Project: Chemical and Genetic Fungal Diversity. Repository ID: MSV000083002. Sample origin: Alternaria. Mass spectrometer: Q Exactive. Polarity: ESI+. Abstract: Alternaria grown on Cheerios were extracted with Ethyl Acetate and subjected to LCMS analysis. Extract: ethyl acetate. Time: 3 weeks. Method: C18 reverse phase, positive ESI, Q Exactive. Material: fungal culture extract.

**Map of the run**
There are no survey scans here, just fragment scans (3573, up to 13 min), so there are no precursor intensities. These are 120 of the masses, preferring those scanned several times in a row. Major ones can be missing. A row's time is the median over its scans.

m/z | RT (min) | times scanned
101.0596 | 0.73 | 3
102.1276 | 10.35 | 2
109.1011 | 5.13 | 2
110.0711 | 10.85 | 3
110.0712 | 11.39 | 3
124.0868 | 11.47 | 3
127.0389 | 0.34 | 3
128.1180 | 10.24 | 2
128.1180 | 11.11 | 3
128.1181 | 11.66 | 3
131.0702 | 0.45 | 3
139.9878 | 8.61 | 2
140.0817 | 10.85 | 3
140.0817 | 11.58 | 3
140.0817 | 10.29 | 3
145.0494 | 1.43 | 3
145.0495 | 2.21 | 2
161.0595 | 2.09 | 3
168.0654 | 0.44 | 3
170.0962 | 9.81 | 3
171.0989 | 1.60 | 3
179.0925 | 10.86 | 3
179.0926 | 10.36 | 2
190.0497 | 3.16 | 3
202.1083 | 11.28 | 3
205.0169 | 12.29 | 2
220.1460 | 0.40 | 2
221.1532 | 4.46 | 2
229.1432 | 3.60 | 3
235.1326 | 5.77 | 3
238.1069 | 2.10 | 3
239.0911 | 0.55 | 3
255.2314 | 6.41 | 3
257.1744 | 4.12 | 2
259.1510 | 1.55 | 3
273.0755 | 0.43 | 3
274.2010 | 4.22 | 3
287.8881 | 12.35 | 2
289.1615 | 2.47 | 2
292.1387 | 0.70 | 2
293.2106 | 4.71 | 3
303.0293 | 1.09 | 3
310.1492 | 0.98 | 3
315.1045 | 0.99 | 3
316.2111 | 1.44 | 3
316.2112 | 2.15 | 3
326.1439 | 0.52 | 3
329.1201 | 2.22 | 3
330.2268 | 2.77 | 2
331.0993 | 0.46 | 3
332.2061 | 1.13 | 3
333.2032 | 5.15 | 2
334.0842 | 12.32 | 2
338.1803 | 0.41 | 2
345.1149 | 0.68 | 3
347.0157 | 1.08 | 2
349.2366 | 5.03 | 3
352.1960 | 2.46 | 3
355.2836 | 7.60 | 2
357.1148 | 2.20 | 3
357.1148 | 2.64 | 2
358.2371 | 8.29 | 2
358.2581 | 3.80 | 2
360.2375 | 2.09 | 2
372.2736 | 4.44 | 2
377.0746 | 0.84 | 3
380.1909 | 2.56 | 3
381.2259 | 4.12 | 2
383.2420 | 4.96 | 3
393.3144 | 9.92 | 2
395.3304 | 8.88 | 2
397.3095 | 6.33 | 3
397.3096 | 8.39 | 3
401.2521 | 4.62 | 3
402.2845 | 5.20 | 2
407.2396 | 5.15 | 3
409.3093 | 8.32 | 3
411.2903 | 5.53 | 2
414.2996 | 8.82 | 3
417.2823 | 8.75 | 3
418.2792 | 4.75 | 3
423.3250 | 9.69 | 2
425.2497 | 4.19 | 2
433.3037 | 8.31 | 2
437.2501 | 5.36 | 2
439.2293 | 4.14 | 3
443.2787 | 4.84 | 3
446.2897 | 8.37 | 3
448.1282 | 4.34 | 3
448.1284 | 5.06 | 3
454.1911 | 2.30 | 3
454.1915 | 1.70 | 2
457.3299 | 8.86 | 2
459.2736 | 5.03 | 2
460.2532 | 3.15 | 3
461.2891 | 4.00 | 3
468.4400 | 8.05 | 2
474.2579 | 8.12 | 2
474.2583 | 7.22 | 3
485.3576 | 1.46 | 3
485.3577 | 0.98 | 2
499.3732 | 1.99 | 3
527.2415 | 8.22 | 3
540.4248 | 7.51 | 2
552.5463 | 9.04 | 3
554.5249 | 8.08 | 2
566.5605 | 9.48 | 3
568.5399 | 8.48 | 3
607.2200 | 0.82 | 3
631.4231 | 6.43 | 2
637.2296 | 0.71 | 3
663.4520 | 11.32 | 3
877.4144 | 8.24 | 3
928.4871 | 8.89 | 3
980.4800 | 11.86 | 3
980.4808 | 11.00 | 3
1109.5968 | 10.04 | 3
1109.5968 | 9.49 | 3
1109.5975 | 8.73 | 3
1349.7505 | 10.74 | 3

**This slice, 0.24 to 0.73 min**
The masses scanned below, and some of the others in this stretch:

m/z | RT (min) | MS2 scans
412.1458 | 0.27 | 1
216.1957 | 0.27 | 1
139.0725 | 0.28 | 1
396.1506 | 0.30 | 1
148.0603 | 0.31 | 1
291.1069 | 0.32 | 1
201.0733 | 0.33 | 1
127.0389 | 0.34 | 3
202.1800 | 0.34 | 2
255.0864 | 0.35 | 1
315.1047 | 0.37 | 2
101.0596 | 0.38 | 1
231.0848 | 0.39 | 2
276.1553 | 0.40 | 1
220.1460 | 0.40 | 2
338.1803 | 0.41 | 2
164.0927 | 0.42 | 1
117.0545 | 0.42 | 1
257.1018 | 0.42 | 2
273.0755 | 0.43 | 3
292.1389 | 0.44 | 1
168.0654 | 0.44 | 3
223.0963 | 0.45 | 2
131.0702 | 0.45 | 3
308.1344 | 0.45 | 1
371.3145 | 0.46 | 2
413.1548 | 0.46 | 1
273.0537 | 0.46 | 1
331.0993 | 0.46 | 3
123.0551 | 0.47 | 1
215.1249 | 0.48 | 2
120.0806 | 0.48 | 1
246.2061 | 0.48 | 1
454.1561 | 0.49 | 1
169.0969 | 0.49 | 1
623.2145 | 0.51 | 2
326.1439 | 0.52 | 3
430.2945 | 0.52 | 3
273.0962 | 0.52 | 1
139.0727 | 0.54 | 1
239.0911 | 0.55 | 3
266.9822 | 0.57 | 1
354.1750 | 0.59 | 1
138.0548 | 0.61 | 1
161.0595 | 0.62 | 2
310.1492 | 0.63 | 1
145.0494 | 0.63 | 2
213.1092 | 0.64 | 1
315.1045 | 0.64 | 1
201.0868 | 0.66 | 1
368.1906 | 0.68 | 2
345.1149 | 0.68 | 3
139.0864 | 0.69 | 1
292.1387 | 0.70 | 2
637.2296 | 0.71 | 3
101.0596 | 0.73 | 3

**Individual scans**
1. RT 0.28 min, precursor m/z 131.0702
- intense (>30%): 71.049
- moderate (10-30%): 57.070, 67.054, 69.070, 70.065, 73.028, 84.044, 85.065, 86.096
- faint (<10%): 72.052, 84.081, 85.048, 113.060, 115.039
Neutral losses: CH2O2 to 85.065, C2H4O2 to 71.049, CH2O2 + H2O to 67.054, C2H2O3 to 57.070. Low-mass fragments fit 113.060 C6H9O2+, 85.065 C5H9O+, 84.044 C4H6NO+, 73.028 C3H5O2+, 71.049 C4H7O+, 70.065 C4H8N+, 69.070 C5H9+, 67.054 C5H7+, 57.070 C4H9+. Commonly read as 84.044 (glutamate or glutamine fragment), though other structures fit.

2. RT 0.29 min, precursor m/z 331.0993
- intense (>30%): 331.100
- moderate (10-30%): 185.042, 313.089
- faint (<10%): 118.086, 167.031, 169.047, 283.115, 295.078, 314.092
C12H20NaO9+; most likely C12H20O9 as [M+Na]+. No structure assigned.
Annotated peaks:
167.031 C6H8NaO4+
169.047 C6H10NaO4+
185.042 C6H10NaO5+
313.089 C12H18NaO8+
331.100 C12H20NaO9+ precursor

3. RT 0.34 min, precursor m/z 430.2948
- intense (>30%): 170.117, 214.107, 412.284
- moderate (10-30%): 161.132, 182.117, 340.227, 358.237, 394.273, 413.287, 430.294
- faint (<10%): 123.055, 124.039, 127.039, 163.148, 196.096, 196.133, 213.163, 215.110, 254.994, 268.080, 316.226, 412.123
Level 3: C26H39NO4 | [M+H]+ | CCC(C)c1c(O)c(C(=O)C2C3C(C)CC(C)CC3C=CC2C2(C)OC2C)c(O)n1C or isomer.
Annotated peaks:
161.132 C12H17+
163.148 C12H19+
170.117 C9H16NO2+
182.117 C10H16NO2+
196.096 C10H14NO3+
196.133 C11H18NO2+
213.163 C16H21+
214.107 C10H16NO4+
316.226 C20H30NO2+
340.227 C22H30NO2+
358.237 C22H32NO3+
394.273 C26H36NO2+
412.284 C26H38NO3+
430.294 C26H40NO4+ precursor

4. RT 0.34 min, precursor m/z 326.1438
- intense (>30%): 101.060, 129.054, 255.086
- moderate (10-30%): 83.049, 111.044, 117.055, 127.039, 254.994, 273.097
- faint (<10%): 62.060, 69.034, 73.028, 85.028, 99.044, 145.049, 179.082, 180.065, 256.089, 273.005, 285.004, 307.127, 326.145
Comes out with scan 2, and the two masses fit one molecule, C12H20O9, as [M+Na]+ there and [M+NH4]+ here. The ion is then C12H24NO9+.
Possible structures for C12H20O9 [M+NH4]+ (probability):
O=CC(O)C(O)C(O)C(O)COC(=O)CCCCC(=O)O: 14%
O=CC(OC(=O)CCCCC(=O)O)C(O)C(O)C(O)CO: 6%
something else: 80%
Annotated peaks:
69.034 C4H5O+
73.028 C3H5O2+
83.049 C5H7O+
85.028 C4H5O2+
99.044 C5H7O2+
101.060 C5H9O2+
111.044 C6H7O2+
117.055 C5H9O3+
127.039 C6H7O3+
129.054 C6H9O3+
145.049 C6H9O4+
180.065 C9H10NO3+
255.086 C12H15O6+
273.097 C12H17O7+
326.145 C12H24NO9+ precursor

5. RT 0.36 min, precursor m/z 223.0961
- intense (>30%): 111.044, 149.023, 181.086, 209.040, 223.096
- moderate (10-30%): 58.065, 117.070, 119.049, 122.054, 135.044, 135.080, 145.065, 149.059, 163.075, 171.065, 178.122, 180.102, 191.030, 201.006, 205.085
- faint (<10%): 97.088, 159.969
The ion is C12H15O4+.
Annotated peaks:
111.044 C6H7O2+
117.070 C9H9+
119.049 C8H7O+
135.044 C8H7O2+
135.080 C9H11O+
145.065 C10H9O+
149.023 C8H5O3+
149.059 C9H9O2+
163.075 C10H11O2+
171.065 C8H11O4+
181.086 C10H13O3+
205.085 C12H13O3+
223.096 C12H15O4+ precursor

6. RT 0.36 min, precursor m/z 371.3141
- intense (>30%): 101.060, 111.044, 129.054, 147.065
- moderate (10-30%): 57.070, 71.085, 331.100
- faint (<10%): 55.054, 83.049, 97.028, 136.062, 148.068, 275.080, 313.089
Tentative: Di(2-ethylhexyl) adipate (C22H42O4, [M+H]+), C(CCCC(=O)OCC(CC)CCCC)C(=O)OCC(CC)CCCC, or a close isomer.
Annotated peaks:
55.054 C4H7+
57.070 C4H9+
71.085 C5H11+
101.060 C5H9O2+
111.044 C6H7O2+
129.054 C6H9O3+
147.065 C6H11O4+

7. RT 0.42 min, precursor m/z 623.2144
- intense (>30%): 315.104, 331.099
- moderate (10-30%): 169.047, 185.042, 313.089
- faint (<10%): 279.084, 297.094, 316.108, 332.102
C24H40NaO17+; most likely C24H40O17 as [M+Na]+. No structure assigned.
Annotated peaks:
169.047 C6H10NaO4+
185.042 C6H10NaO5+
297.094 C12H18NaO7+
313.089 C12H18NaO8+
315.104 C12H20NaO8+
331.099 C12H20NaO9+

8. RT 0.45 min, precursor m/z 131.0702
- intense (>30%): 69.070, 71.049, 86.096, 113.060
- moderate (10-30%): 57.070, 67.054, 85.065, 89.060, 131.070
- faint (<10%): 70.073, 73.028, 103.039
Putatively Mevalolactone (C6H10O3, [M+H]+): OC1(C)CCOC(=O)C1.
Annotated peaks:
67.054 C5H7+
69.070 C5H9+
71.049 C4H7O+
85.065 C5H9O+
89.060 C4H9O2+
103.039 C4H7O3+
113.060 C6H9O2+
131.070 C6H11O3+ precursor

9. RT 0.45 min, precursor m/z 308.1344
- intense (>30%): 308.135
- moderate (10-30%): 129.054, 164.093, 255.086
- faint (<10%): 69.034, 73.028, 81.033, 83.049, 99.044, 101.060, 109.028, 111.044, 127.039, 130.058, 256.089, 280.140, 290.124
Neutral losses: H2O to 290.124. Low-mass fragments fit 164.093 C7H10N5+, 129.054 C6H9O3+, 127.039 C6H7O3+, 111.044 C6H7O2+, 101.060 C5H9O2+, 99.044 C5H7O2+, 83.049 C5H7O+, 73.028 C3H5O2+.

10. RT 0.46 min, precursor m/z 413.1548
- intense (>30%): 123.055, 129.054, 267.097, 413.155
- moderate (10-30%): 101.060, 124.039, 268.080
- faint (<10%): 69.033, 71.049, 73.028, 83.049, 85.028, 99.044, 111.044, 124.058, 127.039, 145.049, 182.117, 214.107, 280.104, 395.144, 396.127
Tentative composition C18H25N2O9+.
Annotated peaks:
69.033 C4H5O+
71.049 C4H7O+
73.028 C3H5O2+
83.049 C5H7O+
85.028 C4H5O2+
99.044 C5H7O2+
101.060 C5H9O2+
111.044 C6H7O2+
123.055 C6H7N2O+
124.039 C6H6NO2+
127.039 C6H7O3+
129.054 C6H9O3+
145.049 C6H9O4+
182.117 C10H16NO2+
214.107 C10H16NO4+
267.097 C12H15N2O5+
395.144 C18H23N2O8+
396.127 C18H22NO9+
413.155 C18H25N2O9+ precursor

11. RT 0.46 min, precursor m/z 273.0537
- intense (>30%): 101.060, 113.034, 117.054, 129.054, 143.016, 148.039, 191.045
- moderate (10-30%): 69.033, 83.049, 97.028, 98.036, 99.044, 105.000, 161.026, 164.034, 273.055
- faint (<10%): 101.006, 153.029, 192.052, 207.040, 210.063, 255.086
Tentative composition C10H13N2O5S+.
Annotated peaks:
69.033 C4H5O+
83.049 C5H7O+
97.028 C5H5O2+
99.044 C5H7O2+
101.006 C4H5OS+
101.060 C5H9O2+
105.000 C3H5O2S+
113.034 C4H5N2O2+
117.054 C5H9O3+
129.054 C6H9O3+
143.016 C6H7O2S+
148.039 C8H6NO2+
153.029 C6H5N2O3+
161.026 C6H9O3S+
164.034 C8H6NO3+
191.045 C9H7N2O3+
207.040 C9H7N2O4+
273.055 C10H13N2O5S+ precursor

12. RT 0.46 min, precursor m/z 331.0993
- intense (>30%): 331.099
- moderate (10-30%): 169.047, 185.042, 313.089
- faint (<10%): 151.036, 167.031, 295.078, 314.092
C12H20NaO9+; most likely C12H20O9 as [M+Na]+. No structure assigned.
Annotated peaks:
167.031 C6H8NaO4+
169.047 C6H10NaO4+
185.042 C6H10NaO5+
313.089 C12H18NaO8+
331.099 C12H20NaO9+ precursor

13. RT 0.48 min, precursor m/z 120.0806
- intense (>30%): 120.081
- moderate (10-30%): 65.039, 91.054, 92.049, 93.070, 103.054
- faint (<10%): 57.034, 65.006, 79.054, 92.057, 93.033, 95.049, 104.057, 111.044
The ion is C8H10N+.
Annotated peaks:
65.039 C5H5+
79.054 C6H7+
91.054 C7H7+
92.049 C6H6N+
93.070 C7H9+
103.054 C8H7+
120.081 C8H10N+ precursor

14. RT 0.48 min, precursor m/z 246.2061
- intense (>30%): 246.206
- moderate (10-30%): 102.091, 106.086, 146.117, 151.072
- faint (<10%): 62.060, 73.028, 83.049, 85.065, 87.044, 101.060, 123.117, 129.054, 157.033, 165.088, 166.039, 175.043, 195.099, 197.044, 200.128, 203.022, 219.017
The ion is C13H28NO3+.
Annotated peaks:
62.060 C2H8NO+
73.028 C3H5O2+
83.049 C5H7O+
85.065 C5H9O+
87.044 C4H7O2+
101.060 C5H9O2+
102.091 C5H12NO+
106.086 C4H12NO2+
123.117 C9H15+
129.054 C6H9O3+
146.117 C7H16NO2+
246.206 C13H28NO3+ precursor

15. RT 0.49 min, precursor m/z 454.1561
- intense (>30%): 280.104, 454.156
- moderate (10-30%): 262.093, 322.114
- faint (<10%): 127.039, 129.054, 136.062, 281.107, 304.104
Neutral losses: C5H8O4 to 322.114. Formula candidates: C18H24N5O9+ 0.51. Top candidate: [M+H]+ of C18H23N5O9. If C18H24N5O9+: assigned ions: 304.104 C13H14N5O4+, 280.104 C11H14N5O4+, 262.093 C11H12N5O3+, 136.062 C5H6N5+, 127.039 C6H7O3+.

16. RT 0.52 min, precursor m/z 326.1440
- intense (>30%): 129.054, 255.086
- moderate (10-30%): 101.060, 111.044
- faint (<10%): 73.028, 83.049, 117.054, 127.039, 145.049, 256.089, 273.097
This mass peaks at the same time as that of scan 2, and the two masses fit one molecule, C12H20O9, as [M+Na]+ there and [M+NH4]+ here. That would make the ion C12H24NO9+.
Possible structures for C12H20O9 [M+NH4]+ (probability):
O=CC(O)C(O)C(O)C(O)COC(=O)CCCCC(=O)O: 14%
O=CC(OC(=O)CCCCC(=O)O)C(O)C(O)C(O)CO: 6%
something else: 80%
Annotated peaks:
83.049 C5H7O+
101.060 C5H9O2+
111.044 C6H7O2+
117.054 C5H9O3+
129.054 C6H9O3+
255.086 C12H15O6+
273.097 C12H17O7+

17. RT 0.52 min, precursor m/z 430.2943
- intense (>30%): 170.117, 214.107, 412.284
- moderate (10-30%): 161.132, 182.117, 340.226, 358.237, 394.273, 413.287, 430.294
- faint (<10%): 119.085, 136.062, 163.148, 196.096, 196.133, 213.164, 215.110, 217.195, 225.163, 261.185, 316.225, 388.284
[M+H]+ of C26H39NO4; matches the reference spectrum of CCC(C)c1c(O)c(C(=O)C2C3C(C)CC(C)CC3C=CC2C2(C)OC2C)c(O)n1C.
Annotated peaks:
119.085 C9H11+
161.132 C12H17+
163.148 C12H19+
170.117 C9H16NO2+ (piece *c1c(O)c(C(C)CC)n(C)c1O)
182.117 C10H16NO2+
196.096 C10H14NO3+ (piece *C(=O)c1c(O)c(C(C)CC)n(C)c1O)
196.133 C11H18NO2+
213.164 C16H21+
214.107 C10H16NO4+
217.195 C16H25+
225.163 C17H21+
261.185 C17H25O2+ (piece *C(=O)C1C2C(C)CC(C)CC2C=CC1C1(C)OC1C)
340.226 C22H30NO2+
358.237 C22H32NO3+ (piece *C1C=CC2CC(C)CC(C)C2C1C(=O)c1c(O)c(C(C)CC)n(C)c1O)
388.284 C24H38NO3+
394.273 C26H36NO2+
412.284 C26H38NO3+
430.294 C26H40NO4+ precursor

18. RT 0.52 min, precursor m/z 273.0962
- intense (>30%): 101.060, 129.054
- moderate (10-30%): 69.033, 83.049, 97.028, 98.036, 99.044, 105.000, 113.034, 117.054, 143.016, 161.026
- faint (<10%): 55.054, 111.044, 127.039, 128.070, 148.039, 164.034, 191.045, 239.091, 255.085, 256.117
The ion is C12H17O7+.
Annotated peaks:
55.054 C4H7+
69.033 C4H5O+
83.049 C5H7O+
97.028 C5H5O2+
99.044 C5H7O2+
101.060 C5H9O2+
111.044 C6H7O2+
117.054 C5H9O3+
127.039 C6H7O3+
129.054 C6H9O3+

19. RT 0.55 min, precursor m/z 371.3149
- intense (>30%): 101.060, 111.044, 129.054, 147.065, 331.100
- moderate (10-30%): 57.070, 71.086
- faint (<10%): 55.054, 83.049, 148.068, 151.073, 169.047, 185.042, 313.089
Tentative: Di(2-ethylhexyl) adipate (C22H42O4, [M+H]+), CCCCC(CC)COC(=O)CCCCC(=O)OCC(CC)CCCC, or a close isomer.
Annotated peaks:
55.054 C4H7+
57.070 C4H9+
71.086 C5H11+
83.049 C5H7O+
101.060 C5H9O2+
111.044 C6H7O2+
129.054 C6H9O3+
147.065 C6H11O4+

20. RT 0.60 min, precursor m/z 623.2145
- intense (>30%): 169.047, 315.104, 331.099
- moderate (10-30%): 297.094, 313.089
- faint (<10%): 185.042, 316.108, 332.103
C24H40NaO17+; most likely C24H40O17 as [M+Na]+. No structure assigned.
Annotated peaks:
169.047 C6H10NaO4+
185.042 C6H10NaO5+
297.094 C12H18NaO7+
313.089 C12H18NaO8+
315.104 C12H20NaO8+
331.099 C12H20NaO9+

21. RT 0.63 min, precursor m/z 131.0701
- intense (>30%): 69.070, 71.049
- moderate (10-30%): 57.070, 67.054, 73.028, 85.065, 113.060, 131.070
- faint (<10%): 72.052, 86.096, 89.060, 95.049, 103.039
C6H10O3, [M+H]+: Mevalolactone or an isomer (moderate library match). C1(C)(O)CCOC(=O)C1.
Annotated peaks:
67.054 C5H7+
69.070 C5H9+
71.049 C4H7O+
85.065 C5H9O+
89.060 C4H9O2+
95.049 C6H7O+
103.039 C4H7O3+
113.060 C6H9O2+
131.070 C6H11O3+ precursor

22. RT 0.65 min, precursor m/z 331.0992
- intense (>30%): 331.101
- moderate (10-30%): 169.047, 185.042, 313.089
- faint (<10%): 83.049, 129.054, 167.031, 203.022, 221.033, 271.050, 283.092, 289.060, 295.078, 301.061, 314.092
C12H20NaO9+; most likely C12H20O9 as [M+Na]+. No structure assigned.
Annotated peaks:
129.054 C6H9O3+
167.031 C6H8NaO4+
169.047 C6H10NaO4+
185.042 C6H10NaO5+
313.089 C12H18NaO8+
331.101 C12H20NaO9+ precursor

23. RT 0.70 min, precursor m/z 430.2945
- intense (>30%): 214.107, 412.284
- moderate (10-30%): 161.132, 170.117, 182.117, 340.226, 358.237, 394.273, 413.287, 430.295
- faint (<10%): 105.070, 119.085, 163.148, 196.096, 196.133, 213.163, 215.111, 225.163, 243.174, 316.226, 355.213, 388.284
[M+H]+ of C26H39NO4; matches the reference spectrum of CCC(C)c1c(O)c(C(=O)C2C3C(C)CC(C)CC3C=CC2C2(C)OC2C)c(O)n1C.
Annotated peaks:
105.070 C8H9+
119.085 C9H11+
161.132 C12H17+
163.148 C12H19+
170.117 C9H16NO2+ (piece *c1c(O)c(C(C)CC)n(C)c1O)
182.117 C10H16NO2+
196.096 C10H14NO3+ (piece *C(=O)c1c(O)c(C(C)CC)n(C)c1O)
196.133 C11H18NO2+
213.163 C16H21+
214.107 C10H16NO4+
225.163 C17H21+
243.174 C17H23O+
316.226 C20H30NO2+
340.226 C22H30NO2+
358.237 C22H32NO3+ (piece *C1C=CC2CC(C)CC(C)C2C1C(=O)c1c(O)c(C(C)CC)n(C)c1O)
388.284 C24H38NO3+
394.273 C26H36NO2+
412.284 C26H38NO3+
430.295 C26H40NO4+ precursor

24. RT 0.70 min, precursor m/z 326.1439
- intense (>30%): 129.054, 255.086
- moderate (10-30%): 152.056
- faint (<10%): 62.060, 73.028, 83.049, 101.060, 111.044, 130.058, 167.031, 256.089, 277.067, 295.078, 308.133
This mass peaks at the same time as that of scan 2, and the two masses fit one molecule, C12H20O9, as [M+Na]+ there and [M+NH4]+ here. That would make the ion C12H24NO9+.
Possible structures for C12H20O9 [M+NH4]+ (probability):
O=CC(O)C(O)C(O)C(O)COC(=O)CCCCC(=O)O: 14%
O=CC(OC(=O)CCCCC(=O)O)C(O)C(O)C(O)CO: 6%
something else: 80%
Annotated peaks:
73.028 C3H5O2+
83.049 C5H7O+
101.060 C5H9O2+
111.044 C6H7O2+
129.054 C6H9O3+
255.086 C12H15O6+

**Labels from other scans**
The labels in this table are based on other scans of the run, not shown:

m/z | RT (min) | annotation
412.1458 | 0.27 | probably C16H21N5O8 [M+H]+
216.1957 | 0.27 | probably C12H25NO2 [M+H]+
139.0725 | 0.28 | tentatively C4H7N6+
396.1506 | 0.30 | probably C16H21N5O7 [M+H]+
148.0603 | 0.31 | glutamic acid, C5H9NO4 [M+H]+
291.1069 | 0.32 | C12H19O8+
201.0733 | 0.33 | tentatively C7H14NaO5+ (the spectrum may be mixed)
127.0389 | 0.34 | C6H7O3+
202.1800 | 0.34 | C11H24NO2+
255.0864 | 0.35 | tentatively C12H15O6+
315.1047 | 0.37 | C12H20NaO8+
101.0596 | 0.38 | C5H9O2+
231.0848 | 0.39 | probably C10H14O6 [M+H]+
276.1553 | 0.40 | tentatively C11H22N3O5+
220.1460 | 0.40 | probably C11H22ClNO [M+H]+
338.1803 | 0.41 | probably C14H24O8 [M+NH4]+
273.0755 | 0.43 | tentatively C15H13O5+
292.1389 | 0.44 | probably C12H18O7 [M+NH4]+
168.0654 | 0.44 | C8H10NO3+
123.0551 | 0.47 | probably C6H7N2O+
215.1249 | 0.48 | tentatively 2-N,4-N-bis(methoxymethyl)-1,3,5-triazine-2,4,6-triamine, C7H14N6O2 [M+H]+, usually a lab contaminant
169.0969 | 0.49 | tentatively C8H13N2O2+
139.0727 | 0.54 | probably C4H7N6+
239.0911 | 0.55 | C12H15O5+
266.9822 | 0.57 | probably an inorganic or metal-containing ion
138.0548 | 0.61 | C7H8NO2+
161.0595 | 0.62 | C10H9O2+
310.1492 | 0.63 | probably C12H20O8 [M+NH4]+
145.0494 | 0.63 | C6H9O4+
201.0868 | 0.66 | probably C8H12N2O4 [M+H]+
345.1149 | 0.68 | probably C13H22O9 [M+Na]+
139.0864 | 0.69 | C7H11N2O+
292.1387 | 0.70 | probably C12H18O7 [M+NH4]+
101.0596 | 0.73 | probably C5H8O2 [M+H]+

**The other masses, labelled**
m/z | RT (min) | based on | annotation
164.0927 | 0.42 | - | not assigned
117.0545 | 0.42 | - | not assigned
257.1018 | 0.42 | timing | probably [M+H-H2O]+ of the molecule that gives 292.1389 (C12H18O7)
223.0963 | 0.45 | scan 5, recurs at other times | C12H15O4+ (perhaps background, or a peak's tail)
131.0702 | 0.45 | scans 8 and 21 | putatively Mevalolactone, C6H10O3 [M+H]+
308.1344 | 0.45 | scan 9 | not assigned
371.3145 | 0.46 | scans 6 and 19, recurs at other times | tentatively Di(2-ethylhexyl) adipate or an isomer, C22H42O4 [M+H]+, usually a lab contaminant (perhaps background, or a peak's tail)
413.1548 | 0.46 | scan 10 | tentatively C18H25N2O9+
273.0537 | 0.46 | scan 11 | tentatively C10H13N2O5S+
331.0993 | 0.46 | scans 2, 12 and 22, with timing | probably [M+Na]+ of the molecule that gives 326.1439 (C12H20O9)
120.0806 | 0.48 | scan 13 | C8H10N+
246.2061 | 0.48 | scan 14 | C13H28NO3+
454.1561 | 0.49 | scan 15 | not assigned
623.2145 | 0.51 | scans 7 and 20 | probably C24H40O17 [M+Na]+
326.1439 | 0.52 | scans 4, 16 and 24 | probably C12H20O9 [M+NH4]+
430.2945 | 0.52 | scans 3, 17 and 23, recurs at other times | putatively CCC(C)c1c(O)c(C(=O)C2C3C(C)CC(C)CC3C=CC2C2(C)OC2C)c(O)n1C, C26H39NO4 [M+H]+ (perhaps background, or a peak's tail)
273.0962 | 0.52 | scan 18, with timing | probably [M+H-2H2O]+ of the molecule that gives 326.1439 (C12H20O9)
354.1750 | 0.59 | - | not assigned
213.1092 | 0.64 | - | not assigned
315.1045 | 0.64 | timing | probably [M+Na]+ of the molecule that gives 310.1492 (C12H20O8)
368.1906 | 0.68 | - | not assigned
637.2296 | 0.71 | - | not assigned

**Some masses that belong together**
- At 0.44 min, 2 masses probably come from one molecule, C12H18O7: 292.1389 [M+NH4]+ and 257.1018 [M+H-H2O]+.
- At 0.52 min, 3 masses probably come from one molecule, C12H20O9: 326.1439 [M+NH4]+, 331.0993 [M+Na]+ and 273.0962 [M+H-2H2O]+.
- At 0.63 min, 2 masses probably come from one molecule, C12H20O8: 310.1492 [M+NH4]+ and 315.1045 [M+Na]+.